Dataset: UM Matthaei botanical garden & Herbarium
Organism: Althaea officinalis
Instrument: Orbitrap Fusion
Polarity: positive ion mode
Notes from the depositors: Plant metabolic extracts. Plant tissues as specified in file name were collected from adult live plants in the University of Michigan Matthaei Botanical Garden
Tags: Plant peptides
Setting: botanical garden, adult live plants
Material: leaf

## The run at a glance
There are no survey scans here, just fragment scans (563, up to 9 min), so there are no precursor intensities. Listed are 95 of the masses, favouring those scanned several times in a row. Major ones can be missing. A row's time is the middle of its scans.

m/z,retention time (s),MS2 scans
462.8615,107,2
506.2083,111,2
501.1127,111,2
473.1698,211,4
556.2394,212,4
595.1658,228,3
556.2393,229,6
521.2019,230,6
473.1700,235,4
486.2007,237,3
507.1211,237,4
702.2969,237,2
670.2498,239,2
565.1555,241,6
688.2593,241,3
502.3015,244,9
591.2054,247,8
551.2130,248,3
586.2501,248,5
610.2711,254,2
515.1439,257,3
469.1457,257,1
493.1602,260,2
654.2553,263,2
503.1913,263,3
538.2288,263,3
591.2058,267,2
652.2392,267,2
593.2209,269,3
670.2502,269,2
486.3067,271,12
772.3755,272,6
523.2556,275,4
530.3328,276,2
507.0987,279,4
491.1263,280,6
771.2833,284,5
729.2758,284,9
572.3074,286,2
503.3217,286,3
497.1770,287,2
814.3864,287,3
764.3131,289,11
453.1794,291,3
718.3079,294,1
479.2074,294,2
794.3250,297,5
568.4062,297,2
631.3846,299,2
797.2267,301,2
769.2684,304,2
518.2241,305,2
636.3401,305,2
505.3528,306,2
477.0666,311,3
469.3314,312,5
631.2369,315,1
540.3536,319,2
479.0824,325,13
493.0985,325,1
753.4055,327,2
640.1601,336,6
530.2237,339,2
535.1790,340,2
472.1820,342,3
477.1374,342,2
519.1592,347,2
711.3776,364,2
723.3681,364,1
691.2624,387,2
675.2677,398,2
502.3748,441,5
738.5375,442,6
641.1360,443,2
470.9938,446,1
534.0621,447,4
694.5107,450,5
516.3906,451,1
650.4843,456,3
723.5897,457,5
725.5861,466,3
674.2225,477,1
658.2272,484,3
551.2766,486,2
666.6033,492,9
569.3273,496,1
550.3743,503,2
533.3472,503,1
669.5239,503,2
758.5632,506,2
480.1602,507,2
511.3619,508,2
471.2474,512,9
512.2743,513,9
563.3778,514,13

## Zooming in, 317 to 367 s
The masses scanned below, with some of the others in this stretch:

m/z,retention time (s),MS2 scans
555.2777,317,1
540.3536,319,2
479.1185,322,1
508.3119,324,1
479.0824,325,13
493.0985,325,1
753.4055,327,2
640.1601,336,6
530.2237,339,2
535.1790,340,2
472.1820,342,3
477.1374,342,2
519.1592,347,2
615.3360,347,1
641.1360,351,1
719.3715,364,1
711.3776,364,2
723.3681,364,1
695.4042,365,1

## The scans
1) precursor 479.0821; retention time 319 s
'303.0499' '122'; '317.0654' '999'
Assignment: Tentative composition C21H19O13+.
Peak assignments: 317.0654: C16H13O7+ loss of C5H6O6 | 303.0499: C15H11O7+ loss of C6H8O6

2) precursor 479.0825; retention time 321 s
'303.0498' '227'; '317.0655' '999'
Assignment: Tentative composition C21H19O13+.
Peak assignments: 317.0655: C16H13O7+ loss of C5H6O6 | 303.0498: C15H11O7+ loss of C6H8O6

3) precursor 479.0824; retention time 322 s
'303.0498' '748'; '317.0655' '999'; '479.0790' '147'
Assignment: Tentatively Quercetin-3-O-glucuronide, O=C(O)C1OC(Oc2c(-c3ccc(O)c(O)c3)oc3cc(O)cc(O)c3c2=O)C(O)C(O)C1O or a related isomer (C21H18O13, [M+H]+). Class: Flavonoids.
Ranked candidates for C21H18O13 [M+H]+: Quercetin-3-O-glucuronide, O=C(O)C1OC(Oc2c(-c3ccc(O)c(O)c3)oc3cc(O)cc(O)c3c2=O)C(O)C(O)C1O, p=0.17 | none of these, p=0.83
Peak assignments: 479.0790: C21H19O13+ precursor | 317.0655: C16H13O7+ loss of C5H6O6 | 303.0498: C15H11O7+ loss of C6H8O6

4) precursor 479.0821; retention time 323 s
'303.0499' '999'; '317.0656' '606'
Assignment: Composition C21H19O13+; not identified further. Class: Flavonoids.
Peak assignments: 317.0656: C16H13O7+ loss of C5H6O6 | 303.0499: C15H11O7+ loss of C6H8O6

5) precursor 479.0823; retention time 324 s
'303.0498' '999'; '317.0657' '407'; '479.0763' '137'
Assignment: Tentatively Quercetin-3-O-glucuronide, O=C(O)C1OC(Oc2c(-c3ccc(O)c(O)c3)oc3cc(O)cc(O)c3c2=O)C(O)C(O)C1O or a related isomer (C21H18O13, [M+H]+). Class: Flavonoids.
Ranked candidates for C21H18O13 [M+H]+: Quercetin-3-O-glucuronide, O=C(O)C1OC(Oc2c(-c3ccc(O)c(O)c3)oc3cc(O)cc(O)c3c2=O)C(O)C(O)C1O, p=0.36 | none of these, p=0.64
Peak assignments: 317.0657: C16H13O7+ loss of C5H6O6 | 303.0498: C15H11O7+ loss of C6H8O6

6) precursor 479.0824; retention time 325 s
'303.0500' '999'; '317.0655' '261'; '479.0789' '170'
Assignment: Tentative composition C21H19O13+.
Ranked candidates for C21H18O13 [M+H]+: Quercetin-3-O-glucuronide, O=C(O)C1OC(Oc2c(-c3ccc(O)c(O)c3)oc3cc(O)cc(O)c3c2=O)C(O)C(O)C1O, p=0.12 | none of these, p=0.88
Peak assignments: 479.0789: C21H19O13+ precursor | 317.0655: C16H13O7+ loss of C5H6O6 | 303.0500: C15H11O7+ loss of C6H8O6

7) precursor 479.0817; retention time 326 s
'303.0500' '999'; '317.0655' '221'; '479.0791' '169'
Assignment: Tentative composition C21H19O13+. Class: Flavonoids.
Ranked candidates for C21H18O13 [M+H]+: Quercetin-3-O-glucuronide, O=C(O)C1OC(Oc2c(-c3ccc(O)c(O)c3)oc3cc(O)cc(O)c3c2=O)C(O)C(O)C1O, p=0.12 | none of these, p=0.88
Peak assignments: 479.0791: C21H19O13+ precursor | 317.0655: C16H13O7+ loss of C5H6O6 | 303.0500: C15H11O7+ loss of C6H8O6

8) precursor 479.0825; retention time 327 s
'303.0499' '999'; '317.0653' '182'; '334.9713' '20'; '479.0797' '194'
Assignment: Tentative composition C21H19O13+. Class: Flavonoids.
Ranked candidates for C21H18O13 [M+H]+: Quercetin-3-O-glucuronide, O=C(O)C1OC(Oc2c(-c3ccc(O)c(O)c3)oc3cc(O)cc(O)c3c2=O)C(O)C(O)C1O, p=0.12 | none of these, p=0.88
Peak assignments: 479.0797: C21H19O13+ precursor | 317.0653: C16H13O7+ loss of C5H6O6 | 303.0499: C15H11O7+ loss of C6H8O6

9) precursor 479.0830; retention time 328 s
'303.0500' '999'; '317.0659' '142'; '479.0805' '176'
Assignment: Ion C21H19O13+, likely [M+H]+ of C21H18O13; structure open. Class: Flavonoids.
Ranked candidates for C21H18O13 [M+H]+: Quercetin-3-O-glucuronide, O=C(O)C1OC(Oc2c(-c3ccc(O)c(O)c3)oc3cc(O)cc(O)c3c2=O)C(O)C(O)C1O, p=0.35 | none of these, p=0.65
Peak assignments: 479.0805: C21H19O13+ precursor | 317.0659: C16H13O7+ loss of C5H6O6 | 303.0500: C15H11O7+ loss of C6H8O6

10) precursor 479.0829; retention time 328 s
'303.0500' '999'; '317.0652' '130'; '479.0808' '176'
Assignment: Tentative composition C21H19O13+. Class: Flavonoids.
Ranked candidates for C21H18O13 [M+H]+: Quercetin-3-O-glucuronide, O=C(O)C1OC(Oc2c(-c3ccc(O)c(O)c3)oc3cc(O)cc(O)c3c2=O)C(O)C(O)C1O, p=0.35 | none of these, p=0.65
Peak assignments: 479.0808: C21H19O13+ precursor | 317.0652: C16H13O7+ loss of C5H6O6 | 303.0500: C15H11O7+ loss of C6H8O6

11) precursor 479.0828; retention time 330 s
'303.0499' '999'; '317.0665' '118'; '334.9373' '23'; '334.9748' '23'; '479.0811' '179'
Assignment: Tentatively Quercetin-3-O-glucuronide, O=C(O)C1OC(Oc2c(-c3ccc(O)c(O)c3)oc3cc(O)cc(O)c3c2=O)C(O)C(O)C1O or a related isomer (C21H18O13, [M+H]+). Class: Flavonoids.
Ranked candidates for C21H18O13 [M+H]+: Quercetin-3-O-glucuronide, O=C(O)C1OC(Oc2c(-c3ccc(O)c(O)c3)oc3cc(O)cc(O)c3c2=O)C(O)C(O)C1O, p=0.30 | none of these, p=0.70
Peak assignments: 479.0811: C21H19O13+ precursor | 317.0665: C16H13O7+ loss of C5H6O6 | 303.0499: C15H11O7+ loss of C6H8O6

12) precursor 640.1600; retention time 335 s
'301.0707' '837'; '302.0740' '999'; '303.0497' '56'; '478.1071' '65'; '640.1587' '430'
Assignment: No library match. Candidate ion formulas, none certain: C38H26NO9+, score 0.16.

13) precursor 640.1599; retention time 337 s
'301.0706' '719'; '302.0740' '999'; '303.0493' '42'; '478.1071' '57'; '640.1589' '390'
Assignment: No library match. Candidate ion formulas, none certain: C38H26NO9+, score 0.14.

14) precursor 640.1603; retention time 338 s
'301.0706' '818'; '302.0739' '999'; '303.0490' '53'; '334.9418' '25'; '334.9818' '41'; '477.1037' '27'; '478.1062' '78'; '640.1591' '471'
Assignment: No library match. Candidate ion formulas, none certain: C38H26NO9+, score 0.23.

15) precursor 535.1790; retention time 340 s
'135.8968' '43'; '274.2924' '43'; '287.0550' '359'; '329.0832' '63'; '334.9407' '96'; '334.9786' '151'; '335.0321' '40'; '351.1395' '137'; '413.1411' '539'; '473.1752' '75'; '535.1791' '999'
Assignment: Tentative composition C24H32NaO12+. This scan alone may not settle the call.
Peak assignments: 535.1791: C24H32NaO12+ precursor | 413.1411: C17H26NaO10+ loss of C7H6O2 | 329.0832: C12H18NaO9+ | 287.0550: C15H11O6+

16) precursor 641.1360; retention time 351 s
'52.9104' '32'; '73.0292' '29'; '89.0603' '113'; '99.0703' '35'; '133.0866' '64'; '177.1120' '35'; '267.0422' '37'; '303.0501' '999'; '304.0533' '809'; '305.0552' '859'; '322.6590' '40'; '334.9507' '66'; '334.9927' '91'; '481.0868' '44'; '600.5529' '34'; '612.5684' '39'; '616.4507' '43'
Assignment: Composition C27H29O18+; not identified further. Class: Flavonoids.
Peak assignments: 303.0501: C15H11O7+ | 133.0866: C6H13O3+ | 89.0603: C4H9O2+

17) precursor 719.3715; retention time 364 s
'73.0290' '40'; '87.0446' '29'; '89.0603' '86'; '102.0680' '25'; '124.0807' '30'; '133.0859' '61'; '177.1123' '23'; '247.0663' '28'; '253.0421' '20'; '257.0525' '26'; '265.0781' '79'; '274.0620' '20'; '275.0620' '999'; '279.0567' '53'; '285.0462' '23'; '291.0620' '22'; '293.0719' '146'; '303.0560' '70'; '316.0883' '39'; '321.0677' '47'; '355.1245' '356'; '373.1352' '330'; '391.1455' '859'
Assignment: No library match. Candidate ion formulas, none certain: C42H56O8P+, score 0.15. By mass alone: 89.0603 C4H9O2+.

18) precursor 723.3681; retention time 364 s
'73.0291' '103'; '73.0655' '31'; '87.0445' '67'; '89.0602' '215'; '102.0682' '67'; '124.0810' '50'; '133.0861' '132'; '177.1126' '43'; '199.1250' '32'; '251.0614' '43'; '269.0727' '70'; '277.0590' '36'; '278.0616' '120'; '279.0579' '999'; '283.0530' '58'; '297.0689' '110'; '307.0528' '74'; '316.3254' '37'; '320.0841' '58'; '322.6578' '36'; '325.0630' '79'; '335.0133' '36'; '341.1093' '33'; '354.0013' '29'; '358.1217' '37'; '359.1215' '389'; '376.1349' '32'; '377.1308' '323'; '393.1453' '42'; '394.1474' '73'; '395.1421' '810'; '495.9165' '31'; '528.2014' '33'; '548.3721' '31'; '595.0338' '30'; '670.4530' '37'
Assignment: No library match. Formula: undetermined. By mass alone: 133.0861 C6H13O3+, 89.0602 C4H9O2+, 87.0445 C4H7O2+, 73.0291 C3H5O2+. Often a marker: 89.0602 (polyethylene glycol unit); isomers are possible.

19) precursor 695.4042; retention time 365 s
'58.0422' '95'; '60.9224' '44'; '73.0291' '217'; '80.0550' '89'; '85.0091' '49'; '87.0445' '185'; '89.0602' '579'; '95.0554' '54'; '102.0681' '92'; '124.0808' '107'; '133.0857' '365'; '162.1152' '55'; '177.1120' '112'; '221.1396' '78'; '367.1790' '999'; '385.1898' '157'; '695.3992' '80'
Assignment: Tentative composition C34H63O12S+.
Ranked candidates for C34H62O12S [M+H]+: CCCCCCCCCCc1ccc(S(=O)(=O)OCCOCCOCCOCCOCCOCCOCCOCCOCCO)cc1, p=0.11 | none of these, p=0.89
Peak assignments: 695.3992: C34H63O12S+ precursor | 385.1898: C16H33O8S+ | 367.1790: C16H31O7S+ | 221.1396: C10H21O5+ | 177.1120: C8H17O4+ | 133.0857: C6H13O3+ | 89.0602: C4H9O2+ | 87.0445: C4H7O2+ | 73.0291: C3H5O2+

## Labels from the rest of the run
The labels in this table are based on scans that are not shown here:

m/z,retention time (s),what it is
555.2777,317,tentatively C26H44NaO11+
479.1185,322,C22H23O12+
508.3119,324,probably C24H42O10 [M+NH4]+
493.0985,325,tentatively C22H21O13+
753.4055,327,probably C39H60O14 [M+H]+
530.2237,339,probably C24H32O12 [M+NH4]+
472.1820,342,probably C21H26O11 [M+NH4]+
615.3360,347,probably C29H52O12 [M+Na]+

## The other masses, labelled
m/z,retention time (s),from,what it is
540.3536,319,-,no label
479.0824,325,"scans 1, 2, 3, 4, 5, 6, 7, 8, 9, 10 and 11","tentatively Quercetin-3-O-glucuronide or an isomer, C21H18O13 [M+H]+"
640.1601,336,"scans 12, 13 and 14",no label
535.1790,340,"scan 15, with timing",probably [M+Na]+ of the molecule that gives 530.2237 (C24H32O12)
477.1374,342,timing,probably [M+Na]+ of the molecule that gives 472.1820 (C21H26O11)
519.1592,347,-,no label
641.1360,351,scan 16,C27H29O18+
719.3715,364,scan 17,no label
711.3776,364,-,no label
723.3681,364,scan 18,no label
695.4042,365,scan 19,tentatively C34H63O12S+

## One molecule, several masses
- At 339 s, 2 masses probably come from one molecule, C24H32O12: 530.2237 [M+NH4]+ and 535.1790 [M+Na]+.
- At 342 s, 2 masses probably come from one molecule, C21H26O11: 472.1820 [M+NH4]+ and 477.1374 [M+Na]+.